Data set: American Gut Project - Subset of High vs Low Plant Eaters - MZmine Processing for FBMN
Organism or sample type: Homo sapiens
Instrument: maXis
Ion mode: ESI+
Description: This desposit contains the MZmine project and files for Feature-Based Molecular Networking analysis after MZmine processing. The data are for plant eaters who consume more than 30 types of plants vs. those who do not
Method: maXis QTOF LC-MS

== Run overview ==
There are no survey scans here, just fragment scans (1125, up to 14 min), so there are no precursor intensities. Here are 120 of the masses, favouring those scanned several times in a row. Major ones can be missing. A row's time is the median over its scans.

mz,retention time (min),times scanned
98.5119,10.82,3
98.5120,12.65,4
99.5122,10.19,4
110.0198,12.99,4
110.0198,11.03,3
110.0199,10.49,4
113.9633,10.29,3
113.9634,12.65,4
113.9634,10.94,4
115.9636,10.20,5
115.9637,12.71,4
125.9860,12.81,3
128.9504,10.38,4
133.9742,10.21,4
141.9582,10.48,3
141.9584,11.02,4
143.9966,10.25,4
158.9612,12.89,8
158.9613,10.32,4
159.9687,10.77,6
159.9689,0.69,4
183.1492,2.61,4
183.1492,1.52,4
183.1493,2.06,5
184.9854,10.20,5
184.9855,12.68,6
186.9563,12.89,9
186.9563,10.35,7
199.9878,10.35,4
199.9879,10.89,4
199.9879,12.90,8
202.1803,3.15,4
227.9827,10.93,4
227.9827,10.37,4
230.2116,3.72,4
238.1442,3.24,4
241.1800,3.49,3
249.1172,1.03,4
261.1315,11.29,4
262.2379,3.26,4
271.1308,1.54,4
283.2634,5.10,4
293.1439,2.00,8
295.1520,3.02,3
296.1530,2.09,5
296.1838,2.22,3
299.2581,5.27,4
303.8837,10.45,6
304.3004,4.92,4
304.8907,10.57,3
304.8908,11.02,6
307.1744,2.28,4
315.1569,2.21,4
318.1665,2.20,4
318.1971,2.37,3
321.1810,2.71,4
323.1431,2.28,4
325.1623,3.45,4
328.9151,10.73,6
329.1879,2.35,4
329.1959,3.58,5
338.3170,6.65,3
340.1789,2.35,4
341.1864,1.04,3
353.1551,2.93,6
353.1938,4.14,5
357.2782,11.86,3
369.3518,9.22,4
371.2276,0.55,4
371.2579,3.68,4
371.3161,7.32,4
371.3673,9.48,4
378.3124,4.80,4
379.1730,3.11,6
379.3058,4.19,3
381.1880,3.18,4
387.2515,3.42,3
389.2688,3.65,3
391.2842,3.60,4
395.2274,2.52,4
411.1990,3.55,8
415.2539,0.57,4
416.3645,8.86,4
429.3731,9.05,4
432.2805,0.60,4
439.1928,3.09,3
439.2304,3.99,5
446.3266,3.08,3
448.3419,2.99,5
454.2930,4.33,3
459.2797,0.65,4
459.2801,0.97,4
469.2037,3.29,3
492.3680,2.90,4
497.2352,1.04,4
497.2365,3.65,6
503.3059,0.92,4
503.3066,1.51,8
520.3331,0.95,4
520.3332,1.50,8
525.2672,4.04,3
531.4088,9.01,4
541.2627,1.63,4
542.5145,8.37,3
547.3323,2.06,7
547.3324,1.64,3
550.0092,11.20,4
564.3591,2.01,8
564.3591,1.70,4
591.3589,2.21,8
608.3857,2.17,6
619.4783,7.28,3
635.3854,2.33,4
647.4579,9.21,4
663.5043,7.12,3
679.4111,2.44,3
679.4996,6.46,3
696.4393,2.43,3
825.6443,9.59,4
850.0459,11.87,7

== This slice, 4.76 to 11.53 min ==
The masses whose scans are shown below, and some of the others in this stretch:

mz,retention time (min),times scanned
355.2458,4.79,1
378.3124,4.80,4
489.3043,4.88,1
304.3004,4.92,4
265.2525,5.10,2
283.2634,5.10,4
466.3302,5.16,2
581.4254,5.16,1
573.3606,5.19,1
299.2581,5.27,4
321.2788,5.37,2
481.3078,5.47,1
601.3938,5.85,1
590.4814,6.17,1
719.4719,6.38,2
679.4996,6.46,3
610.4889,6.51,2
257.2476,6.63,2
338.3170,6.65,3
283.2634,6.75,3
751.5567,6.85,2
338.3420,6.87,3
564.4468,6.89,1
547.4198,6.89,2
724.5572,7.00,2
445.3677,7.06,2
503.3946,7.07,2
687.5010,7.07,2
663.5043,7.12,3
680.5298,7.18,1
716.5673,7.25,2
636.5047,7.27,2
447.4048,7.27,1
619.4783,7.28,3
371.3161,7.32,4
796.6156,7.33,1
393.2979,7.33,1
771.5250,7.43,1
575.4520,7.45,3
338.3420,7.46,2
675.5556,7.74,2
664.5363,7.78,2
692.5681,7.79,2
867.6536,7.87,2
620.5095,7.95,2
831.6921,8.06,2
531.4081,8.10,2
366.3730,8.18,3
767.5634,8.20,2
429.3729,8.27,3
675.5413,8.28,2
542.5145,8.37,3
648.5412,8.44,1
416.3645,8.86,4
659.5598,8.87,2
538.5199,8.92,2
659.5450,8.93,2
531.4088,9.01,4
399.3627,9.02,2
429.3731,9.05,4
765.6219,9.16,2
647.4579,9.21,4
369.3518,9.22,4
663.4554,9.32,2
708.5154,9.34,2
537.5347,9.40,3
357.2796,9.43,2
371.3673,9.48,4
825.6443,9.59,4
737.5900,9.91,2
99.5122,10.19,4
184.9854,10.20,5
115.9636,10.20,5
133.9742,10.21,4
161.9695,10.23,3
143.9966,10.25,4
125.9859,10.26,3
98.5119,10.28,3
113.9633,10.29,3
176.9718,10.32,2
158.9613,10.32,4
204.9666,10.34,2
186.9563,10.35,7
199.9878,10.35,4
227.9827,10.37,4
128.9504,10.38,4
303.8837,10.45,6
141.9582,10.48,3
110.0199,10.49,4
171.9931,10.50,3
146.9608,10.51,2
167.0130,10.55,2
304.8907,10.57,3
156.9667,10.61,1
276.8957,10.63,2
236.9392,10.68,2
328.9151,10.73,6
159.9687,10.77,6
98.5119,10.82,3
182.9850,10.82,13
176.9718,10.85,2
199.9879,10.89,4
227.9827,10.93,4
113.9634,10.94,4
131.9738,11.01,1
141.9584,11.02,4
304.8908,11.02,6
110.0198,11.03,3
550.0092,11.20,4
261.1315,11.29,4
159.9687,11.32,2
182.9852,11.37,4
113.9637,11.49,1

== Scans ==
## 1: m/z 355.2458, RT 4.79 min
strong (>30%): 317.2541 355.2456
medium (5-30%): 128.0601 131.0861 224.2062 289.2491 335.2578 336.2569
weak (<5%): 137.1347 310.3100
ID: No confident formula. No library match.

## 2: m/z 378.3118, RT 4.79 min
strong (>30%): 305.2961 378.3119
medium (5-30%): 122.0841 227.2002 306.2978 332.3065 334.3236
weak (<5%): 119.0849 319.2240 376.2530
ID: Composition C22H40N3O2+; not identified further. A better scan would help confirm this.

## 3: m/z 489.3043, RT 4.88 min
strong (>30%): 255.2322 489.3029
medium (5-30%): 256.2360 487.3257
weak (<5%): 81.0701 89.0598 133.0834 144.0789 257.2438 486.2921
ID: Small ions: 89.0598 C4H9O2+, 81.0701 C6H9+. No confident formula. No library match.

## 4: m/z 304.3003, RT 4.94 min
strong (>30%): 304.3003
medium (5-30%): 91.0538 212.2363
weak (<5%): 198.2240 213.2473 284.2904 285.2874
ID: Small ions: 91.0538 C7H7+. Tentative formulas, best first: C21H38N+, score 0.49. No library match.

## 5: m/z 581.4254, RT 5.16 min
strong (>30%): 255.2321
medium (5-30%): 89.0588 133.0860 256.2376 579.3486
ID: [M+H]+ of C30H60O10; a weak lead is CCCCCCCCCCCCCC(=O)OCCOCCOCCOCCOCCOCCOCCOCCO or something close to it. Likely class: Fatty Acyls.
Peak assignments: 89.0588 = C4H9O2+; 133.0860 = C6H13O3+; 255.2321 = C16H31O2+

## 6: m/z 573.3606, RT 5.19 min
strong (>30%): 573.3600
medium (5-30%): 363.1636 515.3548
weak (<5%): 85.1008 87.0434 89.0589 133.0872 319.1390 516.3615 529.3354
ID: Ion C28H54NaO10+, likely [M+Na]+ of C28H54O10; structure open.
Peak assignments: 85.1008 = C6H13+; 87.0434 = C4H7O2+; 89.0589 = C4H9O2+; 319.1390 = C14H23O8+; 573.3600 = precursor
Structure candidates for C28H54O10 [M+Na]+, most likely first: 0.22 CCCCCCCCCCCCCC(=O)OCCOCCOCCOCCOCCOCCOCC(=O)O (in silico); 0.78 none of these

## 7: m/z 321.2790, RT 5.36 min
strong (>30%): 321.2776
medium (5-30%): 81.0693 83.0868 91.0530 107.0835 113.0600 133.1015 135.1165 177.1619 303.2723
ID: Composition C21H37O2+; not identified further.

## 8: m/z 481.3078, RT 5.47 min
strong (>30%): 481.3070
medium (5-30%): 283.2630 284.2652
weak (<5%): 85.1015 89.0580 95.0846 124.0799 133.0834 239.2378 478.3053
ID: Small ions: 95.0846 C7H11+, 85.1015 C6H13+. No confident formula. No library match.

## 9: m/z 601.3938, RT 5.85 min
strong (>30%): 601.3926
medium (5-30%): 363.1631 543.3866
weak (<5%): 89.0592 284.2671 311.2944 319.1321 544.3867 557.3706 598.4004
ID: [M+Na]+ of C30H58O10; probably CCCCCCCCCCCCCCCC(=O)OCCOCCOCCOCCOCCOCCOCC(=O)O or a near isomer.
Peak assignments: 89.0592 = C4H9O2+; 311.2944 = C20H39O2+; 601.3926 = precursor

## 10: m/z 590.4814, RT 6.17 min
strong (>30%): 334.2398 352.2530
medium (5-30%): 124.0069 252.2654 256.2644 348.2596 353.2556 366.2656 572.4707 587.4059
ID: Mass differences fit H2O to 572.4707. No confident formula. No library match.

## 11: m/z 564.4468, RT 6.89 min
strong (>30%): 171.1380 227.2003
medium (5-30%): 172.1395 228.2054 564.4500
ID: [M+NH4]+ of C30H58O8; a weak lead is CCCCCCCCCCCC(=O)OCCOCCOCCOCCOCCOC(=O)CCCCCCC or something close to it. Likely class: Glycerolipids.
Peak assignments: 171.1380 = C10H19O2+; 227.2003 = C14H27O2+; 564.4500 = precursor
Structure candidates for C30H58O8 [M+NH4]+, most likely first: 0.42 CCCCCCCCCCCC(=O)OCCOCCOCCOCCOCCOC(=O)CCCCCCC; 0.07 CCCCCCCCCCCC(=O)OCCOCCOCCOCCOCCOC(=O)C(CC)CCCC; 0.51 none of these

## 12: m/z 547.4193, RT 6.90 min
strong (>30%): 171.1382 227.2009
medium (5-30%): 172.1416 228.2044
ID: Comes out with scan 11, and together they fit one molecule, C30H58O8, as [M+NH4]+ there and [M+H]+ here. [M+H]+ of C30H58O8; a weak lead is CCCCCCCCCCCC(=O)OCCOCCOCCOCCOCCOC(=O)CCCCCCC or something close to it. Likely class: Glycerolipids.
Peak assignments: 171.1382 = C10H19O2+; 227.2009 = C14H27O2+

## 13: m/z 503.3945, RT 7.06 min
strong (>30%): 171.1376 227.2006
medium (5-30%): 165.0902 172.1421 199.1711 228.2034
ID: [M+H]+ of C28H54O7; a weak lead is CCCCCCCCCCCC(=O)OCCOCCOCCOCCOC(=O)CCCCCCC or something close to it.
Peak assignments: 165.0902 = C10H13O2+; 171.1376 = C10H19O2+; 227.2006 = C14H27O2+

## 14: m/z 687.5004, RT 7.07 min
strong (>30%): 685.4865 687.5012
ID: Tentative composition C36H72NaO10+. A better scan would help confirm this.

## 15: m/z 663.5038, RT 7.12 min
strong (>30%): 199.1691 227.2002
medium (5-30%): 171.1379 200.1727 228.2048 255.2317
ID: Tentative composition C36H71O10+. This ion alone may not settle the call.
Peak assignments: 171.1379 = C10H19O2+; 199.1691 = C12H23O2+; 227.2002 = C14H27O2+; 255.2317 = C16H31O2+

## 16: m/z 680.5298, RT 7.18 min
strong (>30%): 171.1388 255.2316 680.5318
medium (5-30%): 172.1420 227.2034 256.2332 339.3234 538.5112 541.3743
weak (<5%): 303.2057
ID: Composition C36H74NO10+; not identified further. A better scan would help confirm this.

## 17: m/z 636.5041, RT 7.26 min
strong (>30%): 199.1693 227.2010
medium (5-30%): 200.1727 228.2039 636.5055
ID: [M+NH4]+ of C34H66O9; probably CCCCCCCCCCCC(=O)OCCOCCOCCOCCOCCOCCOC(=O)CCCCCCCCC or a near isomer.
Peak assignments: 199.1693 = C12H23O2+; 227.2010 = C14H27O2+; 636.5055 = precursor

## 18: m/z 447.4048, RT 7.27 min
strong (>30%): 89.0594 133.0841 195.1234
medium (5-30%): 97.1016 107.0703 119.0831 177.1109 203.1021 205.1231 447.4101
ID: Ion C26H55O5+, likely [M+H]+ of C26H54O5; structure open.
Peak assignments: 97.1016 = C7H13+; 107.0703 = C4H11O3+
Structure candidates for C26H54O5 [M+H]+, most likely first: 0.38 2-[2-[2-(2-octadecoxyethoxy)ethoxy]ethoxy]ethanol, CCCCCCCCCCCCCCCCCCOCCOCCOCCOCCO; 0.04 2-[2-(2-methoxy-3-octadecoxypropoxy)ethoxy]ethanol, CCCCCCCCCCCCCCCCCCOCC(COCCOCCO)OC; 0.04 1-[2-[2-[2-(2-octoxyethoxy)ethoxy]ethoxy]ethoxy]decane, CCCCCCCCCCOCCOCCOCCOCCOCCCCCCCC; 0.03 1-[2-[2-[2-(2-hexoxyethoxy)ethoxy]ethoxy]ethoxy]dodecane, CCCCCCCCCCCCOCCOCCOCCOCCOCCCCCC; 0.51 none of these

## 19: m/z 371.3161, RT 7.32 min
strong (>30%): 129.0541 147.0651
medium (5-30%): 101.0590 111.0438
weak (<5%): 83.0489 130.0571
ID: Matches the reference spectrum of Di(2-ethylhexyl) adipate. Formula C22H42O4, ion [M+H]+, structure CCCCC(CC)COC(=O)CCCCC(=O)OCC(CC)CCCC. Regioisomers cannot be ruled out by MS2. Class: Lipids and lipid-like molecules > Fatty Acyls.
Peak assignments: 101.0590 = C5H9O2+; 111.0438 = C6H7O2+; 129.0541 = C6H9O3+; 147.0651 = C6H11O4+

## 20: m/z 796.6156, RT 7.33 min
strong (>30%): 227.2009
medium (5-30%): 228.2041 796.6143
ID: Ion C42H86NO12+, likely [M+NH4]+ of C42H82O12; structure open.
Peak assignments: 227.2009 = C14H27O2+; 796.6143 = precursor
Structure candidates for C42H82O12 [M+NH4]+, most likely first: 0.52 CCCCCCCCCCCC(=O)OCCOCCOCCOCCOCCOCCOCCOCCOCCOC(=O)CCCCCCCCCCC; 0.03 CCCCCCCCCCCCCC(=O)OCCOCCOCCOCCOCCOCCOCCOCCOCCOC(=O)CCCCCCCCC (in silico); 0.45 none of these

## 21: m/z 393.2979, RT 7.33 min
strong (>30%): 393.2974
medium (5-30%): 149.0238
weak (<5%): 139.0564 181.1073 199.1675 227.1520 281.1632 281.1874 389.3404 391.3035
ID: Appears at about the same time as scan 19, and together they fit one molecule, C22H42O4, as [M+H]+ there and [M+Na]+ here. So this ion is probably C22H42NaO4+.

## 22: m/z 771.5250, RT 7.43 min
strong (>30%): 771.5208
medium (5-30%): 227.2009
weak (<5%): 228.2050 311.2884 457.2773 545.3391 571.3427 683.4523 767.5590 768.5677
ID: No confident formula. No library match.

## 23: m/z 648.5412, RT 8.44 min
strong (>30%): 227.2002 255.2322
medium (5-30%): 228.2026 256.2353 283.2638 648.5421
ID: Tentative formulas, best first: C36H74NO8+, score 0.64. Under C36H74NO8+: fragment formulas: 283.2638 C18H35O2+, 255.2322 C16H31O2+, 227.2002 C14H27O2+. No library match.

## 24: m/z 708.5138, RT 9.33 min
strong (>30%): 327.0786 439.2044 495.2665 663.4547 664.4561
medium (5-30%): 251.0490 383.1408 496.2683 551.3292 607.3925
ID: Mass differences fit C2H7N to 663.4547. Tentative formulas, best first: C51H66NO+, score 0.14. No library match.

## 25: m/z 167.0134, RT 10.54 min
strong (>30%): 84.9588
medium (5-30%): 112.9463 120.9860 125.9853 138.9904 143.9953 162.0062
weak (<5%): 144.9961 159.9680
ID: Likely inorganic or metal-containing ion.

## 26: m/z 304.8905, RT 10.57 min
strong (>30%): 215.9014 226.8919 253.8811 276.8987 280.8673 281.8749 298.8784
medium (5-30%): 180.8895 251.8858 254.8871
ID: Likely inorganic or metal-containing ion.

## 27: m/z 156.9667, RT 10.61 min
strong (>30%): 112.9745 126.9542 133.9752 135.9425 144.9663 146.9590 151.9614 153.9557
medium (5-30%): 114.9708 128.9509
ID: Likely inorganic or metal-containing ion.

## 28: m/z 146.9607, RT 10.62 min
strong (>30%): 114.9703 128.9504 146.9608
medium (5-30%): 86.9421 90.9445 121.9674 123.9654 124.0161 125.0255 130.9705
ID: Likely inorganic or metal-containing ion.

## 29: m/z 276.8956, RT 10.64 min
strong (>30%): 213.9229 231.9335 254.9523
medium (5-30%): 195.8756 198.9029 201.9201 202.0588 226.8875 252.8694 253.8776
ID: Likely inorganic or metal-containing ion.

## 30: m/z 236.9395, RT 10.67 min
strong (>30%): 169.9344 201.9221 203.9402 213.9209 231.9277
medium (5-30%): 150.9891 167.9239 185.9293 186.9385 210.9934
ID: Likely inorganic or metal-containing ion.

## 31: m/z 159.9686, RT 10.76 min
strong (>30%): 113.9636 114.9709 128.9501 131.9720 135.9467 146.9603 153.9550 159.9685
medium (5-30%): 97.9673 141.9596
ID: Likely inorganic or metal-containing ion.

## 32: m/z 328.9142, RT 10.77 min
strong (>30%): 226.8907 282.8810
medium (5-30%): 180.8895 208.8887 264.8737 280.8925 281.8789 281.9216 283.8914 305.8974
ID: Likely inorganic or metal-containing ion.

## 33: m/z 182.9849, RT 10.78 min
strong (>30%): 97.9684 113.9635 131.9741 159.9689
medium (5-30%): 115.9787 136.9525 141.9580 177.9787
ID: Likely inorganic or metal-containing ion.

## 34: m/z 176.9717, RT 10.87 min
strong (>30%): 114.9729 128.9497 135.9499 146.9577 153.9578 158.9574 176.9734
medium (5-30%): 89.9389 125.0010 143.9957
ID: Likely iron adduct ion: FeC3H7NO4+.

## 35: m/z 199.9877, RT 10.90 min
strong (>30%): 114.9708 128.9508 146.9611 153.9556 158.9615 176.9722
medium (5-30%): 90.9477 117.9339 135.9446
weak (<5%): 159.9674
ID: Likely inorganic or metal-containing ion.

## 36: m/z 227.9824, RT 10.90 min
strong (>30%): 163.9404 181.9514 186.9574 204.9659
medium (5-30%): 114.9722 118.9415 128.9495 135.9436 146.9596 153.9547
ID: Likely inorganic or metal-containing ion.

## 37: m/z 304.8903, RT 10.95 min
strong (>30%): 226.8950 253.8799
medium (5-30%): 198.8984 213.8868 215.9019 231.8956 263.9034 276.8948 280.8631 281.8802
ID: Likely inorganic or metal-containing ion. A better scan would help confirm this.

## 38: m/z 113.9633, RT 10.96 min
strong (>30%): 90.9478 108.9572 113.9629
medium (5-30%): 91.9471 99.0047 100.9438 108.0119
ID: Likely inorganic or metal-containing ion.

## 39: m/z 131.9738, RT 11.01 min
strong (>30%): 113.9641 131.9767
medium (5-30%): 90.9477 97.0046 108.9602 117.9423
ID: Likely inorganic or metal-containing ion.

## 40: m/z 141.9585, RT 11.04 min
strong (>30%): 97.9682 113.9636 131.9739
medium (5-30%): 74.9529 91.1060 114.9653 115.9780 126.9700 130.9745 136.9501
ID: Likely inorganic or metal-containing ion.

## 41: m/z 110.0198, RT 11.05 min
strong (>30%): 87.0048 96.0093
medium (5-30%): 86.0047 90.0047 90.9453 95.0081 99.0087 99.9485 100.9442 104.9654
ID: Likely inorganic or metal-containing ion. A better scan would help confirm this.

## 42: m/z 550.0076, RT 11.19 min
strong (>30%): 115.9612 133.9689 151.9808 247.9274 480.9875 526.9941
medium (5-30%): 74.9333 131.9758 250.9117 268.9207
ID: Likely inorganic or metal-containing ion.

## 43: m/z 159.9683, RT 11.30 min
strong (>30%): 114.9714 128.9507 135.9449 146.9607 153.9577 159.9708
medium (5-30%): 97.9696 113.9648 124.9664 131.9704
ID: Likely inorganic or metal-containing ion.

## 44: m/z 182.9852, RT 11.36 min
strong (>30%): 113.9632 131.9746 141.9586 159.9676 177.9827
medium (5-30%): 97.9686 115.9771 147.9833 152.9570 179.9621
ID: Likely inorganic or metal-containing ion.

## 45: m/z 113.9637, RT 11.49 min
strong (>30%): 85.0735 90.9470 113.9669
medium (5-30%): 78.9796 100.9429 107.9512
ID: Likely inorganic or metal-containing ion.

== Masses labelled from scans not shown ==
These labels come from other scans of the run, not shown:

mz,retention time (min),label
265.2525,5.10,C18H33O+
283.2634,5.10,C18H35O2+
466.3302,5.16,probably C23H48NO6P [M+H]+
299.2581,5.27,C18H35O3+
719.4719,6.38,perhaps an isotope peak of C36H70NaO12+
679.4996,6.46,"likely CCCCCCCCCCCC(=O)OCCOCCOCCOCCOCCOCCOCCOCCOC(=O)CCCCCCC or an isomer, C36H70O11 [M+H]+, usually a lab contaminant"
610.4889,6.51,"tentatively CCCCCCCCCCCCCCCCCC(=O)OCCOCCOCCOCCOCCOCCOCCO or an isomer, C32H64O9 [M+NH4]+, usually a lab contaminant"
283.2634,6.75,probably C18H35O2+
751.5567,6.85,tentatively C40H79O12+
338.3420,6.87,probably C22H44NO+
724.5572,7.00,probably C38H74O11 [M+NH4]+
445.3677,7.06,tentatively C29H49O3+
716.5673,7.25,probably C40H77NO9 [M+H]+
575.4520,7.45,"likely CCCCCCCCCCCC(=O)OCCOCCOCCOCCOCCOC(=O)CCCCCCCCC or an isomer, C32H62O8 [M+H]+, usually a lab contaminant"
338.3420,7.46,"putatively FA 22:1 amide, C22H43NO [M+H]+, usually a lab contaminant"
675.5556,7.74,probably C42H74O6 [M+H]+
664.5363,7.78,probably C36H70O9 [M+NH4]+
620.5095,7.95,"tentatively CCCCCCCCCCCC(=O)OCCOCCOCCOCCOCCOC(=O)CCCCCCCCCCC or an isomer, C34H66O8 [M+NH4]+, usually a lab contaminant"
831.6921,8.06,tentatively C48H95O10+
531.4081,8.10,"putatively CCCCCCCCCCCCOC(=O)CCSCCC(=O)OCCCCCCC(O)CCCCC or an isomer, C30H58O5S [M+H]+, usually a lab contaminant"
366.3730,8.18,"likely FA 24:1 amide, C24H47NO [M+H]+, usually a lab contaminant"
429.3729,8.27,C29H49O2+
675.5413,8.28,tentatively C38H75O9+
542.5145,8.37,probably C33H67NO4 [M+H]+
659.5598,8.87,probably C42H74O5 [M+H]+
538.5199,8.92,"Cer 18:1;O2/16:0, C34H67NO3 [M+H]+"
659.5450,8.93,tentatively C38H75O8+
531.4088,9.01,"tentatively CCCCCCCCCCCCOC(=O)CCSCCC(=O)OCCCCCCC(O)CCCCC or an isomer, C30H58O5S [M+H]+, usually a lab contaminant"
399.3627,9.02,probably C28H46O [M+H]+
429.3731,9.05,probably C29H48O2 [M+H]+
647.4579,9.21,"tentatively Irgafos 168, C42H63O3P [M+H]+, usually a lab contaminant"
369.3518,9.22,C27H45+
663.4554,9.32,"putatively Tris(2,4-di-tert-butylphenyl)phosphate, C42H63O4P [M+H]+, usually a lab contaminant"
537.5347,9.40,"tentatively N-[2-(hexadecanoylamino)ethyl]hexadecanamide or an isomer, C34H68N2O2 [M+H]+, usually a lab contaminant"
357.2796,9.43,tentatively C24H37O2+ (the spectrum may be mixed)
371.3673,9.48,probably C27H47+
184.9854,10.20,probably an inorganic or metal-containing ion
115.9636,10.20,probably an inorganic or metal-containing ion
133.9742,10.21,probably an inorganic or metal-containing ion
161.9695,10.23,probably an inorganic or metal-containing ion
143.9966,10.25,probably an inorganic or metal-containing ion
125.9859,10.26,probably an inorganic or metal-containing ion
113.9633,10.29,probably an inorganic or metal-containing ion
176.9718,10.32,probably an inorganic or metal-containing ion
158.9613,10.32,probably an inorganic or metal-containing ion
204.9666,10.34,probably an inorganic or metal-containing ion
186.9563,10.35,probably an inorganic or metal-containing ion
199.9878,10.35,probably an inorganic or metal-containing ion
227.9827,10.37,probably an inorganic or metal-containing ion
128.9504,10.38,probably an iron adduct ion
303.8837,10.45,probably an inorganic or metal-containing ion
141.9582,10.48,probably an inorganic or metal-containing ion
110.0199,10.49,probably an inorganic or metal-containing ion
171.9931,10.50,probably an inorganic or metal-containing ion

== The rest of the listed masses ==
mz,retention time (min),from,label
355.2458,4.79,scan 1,not assigned
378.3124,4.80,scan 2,probably C22H40N3O2+
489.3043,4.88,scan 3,not assigned
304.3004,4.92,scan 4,not assigned
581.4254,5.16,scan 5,"tentatively CCCCCCCCCCCCCC(=O)OCCOCCOCCOCCOCCOCCOCCOCCO or an isomer, C30H60O10 [M+H]+, usually a lab contaminant"
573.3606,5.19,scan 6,probably C28H54O10 [M+Na]+
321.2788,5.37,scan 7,probably C21H37O2+
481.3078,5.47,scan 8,not assigned
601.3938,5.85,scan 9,"likely CCCCCCCCCCCCCCCC(=O)OCCOCCOCCOCCOCCOCCOCC(=O)O or an isomer, C30H58O10 [M+Na]+, usually a lab contaminant"
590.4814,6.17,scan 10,not assigned
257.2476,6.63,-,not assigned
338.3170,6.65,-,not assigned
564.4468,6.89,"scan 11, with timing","probably [M+NH4]+ of the molecule that gives 547.4198 (tentatively CCCCCCCCCCCC(=O)OCCOCCOCCOCCOCCOC(=O)CCCCCCC or an isomer), usually a lab contaminant"
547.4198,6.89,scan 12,"tentatively CCCCCCCCCCCC(=O)OCCOCCOCCOCCOCCOC(=O)CCCCCCC or an isomer, C30H58O8 [M+H]+, usually a lab contaminant"
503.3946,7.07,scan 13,"tentatively CCCCCCCCCCCC(=O)OCCOCCOCCOCCOC(=O)CCCCCCC or an isomer, C28H54O7 [M+H]+, usually a lab contaminant"
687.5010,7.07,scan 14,tentatively C36H72NaO10+
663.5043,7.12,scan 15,tentatively C36H71O10+
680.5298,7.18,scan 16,probably C36H74NO10+
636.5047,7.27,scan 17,"likely CCCCCCCCCCCC(=O)OCCOCCOCCOCCOCCOCCOC(=O)CCCCCCCCC or an isomer, C34H66O9 [M+NH4]+, usually a lab contaminant"
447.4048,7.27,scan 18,probably C26H54O5 [M+H]+
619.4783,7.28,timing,"probably [M+H]+ of the molecule that gives 636.5047 (C34H66O9), usually a lab contaminant"
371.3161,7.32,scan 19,"putatively Di(2-ethylhexyl) adipate, C22H42O4 [M+H]+, usually a lab contaminant"
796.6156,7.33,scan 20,probably C42H82O12 [M+NH4]+
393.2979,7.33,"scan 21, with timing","probably [M+Na]+ of the molecule that gives 371.3161 (putatively Di(2-ethylhexyl) adipate), usually a lab contaminant"
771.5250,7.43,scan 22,not assigned
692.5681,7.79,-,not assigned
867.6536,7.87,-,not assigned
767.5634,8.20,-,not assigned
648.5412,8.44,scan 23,not assigned
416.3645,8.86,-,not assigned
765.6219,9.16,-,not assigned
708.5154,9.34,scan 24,not assigned
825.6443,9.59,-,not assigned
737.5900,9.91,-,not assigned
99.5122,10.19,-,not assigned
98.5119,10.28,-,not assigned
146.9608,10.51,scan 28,probably an inorganic or metal-containing ion
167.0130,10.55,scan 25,probably an inorganic or metal-containing ion
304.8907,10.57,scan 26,probably an inorganic or metal-containing ion
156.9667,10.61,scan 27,probably an inorganic or metal-containing ion
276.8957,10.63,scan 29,probably an inorganic or metal-containing ion
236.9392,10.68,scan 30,probably an inorganic or metal-containing ion
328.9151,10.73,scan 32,probably an inorganic or metal-containing ion
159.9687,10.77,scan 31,probably an inorganic or metal-containing ion
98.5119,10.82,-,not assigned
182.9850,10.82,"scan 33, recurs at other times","probably an inorganic or metal-containing ion (perhaps background, or a peak's tail)"
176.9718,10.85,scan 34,probably an iron adduct ion
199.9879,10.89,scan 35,probably an inorganic or metal-containing ion
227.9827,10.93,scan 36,probably an inorganic or metal-containing ion
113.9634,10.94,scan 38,probably an inorganic or metal-containing ion
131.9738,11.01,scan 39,probably an inorganic or metal-containing ion
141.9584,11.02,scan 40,probably an inorganic or metal-containing ion
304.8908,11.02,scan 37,probably an inorganic or metal-containing ion
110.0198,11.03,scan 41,probably an inorganic or metal-containing ion
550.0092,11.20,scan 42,probably an inorganic or metal-containing ion
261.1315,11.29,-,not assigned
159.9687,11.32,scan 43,probably an inorganic or metal-containing ion
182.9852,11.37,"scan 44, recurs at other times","probably an inorganic or metal-containing ion (perhaps background, or a peak's tail)"
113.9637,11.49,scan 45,probably an inorganic or metal-containing ion

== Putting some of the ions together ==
- At 6.89 min, 2 masses probably come from one molecule, tentatively CCCCCCCCCCCC(=O)OCCOCCOCCOCCOCCOC(=O)CCCCCCC or an isomer (C30H58O8), usually a lab contaminant: 547.4198 [M+H]+ and 564.4468 [M+NH4]+.
- At 7.27 min, 2 masses probably come from one molecule, likely CCCCCCCCCCCC(=O)OCCOCCOCCOCCOCCOCCOC(=O)CCCCCCCCC or an isomer (C34H66O9), usually a lab contaminant: 636.5047 [M+NH4]+ and 619.4783 [M+H]+.
- At 7.32 min, 2 masses probably come from one molecule, putatively Di(2-ethylhexyl) adipate (C22H42O4), usually a lab contaminant: 371.3161 [M+H]+ and 393.2979 [M+Na]+.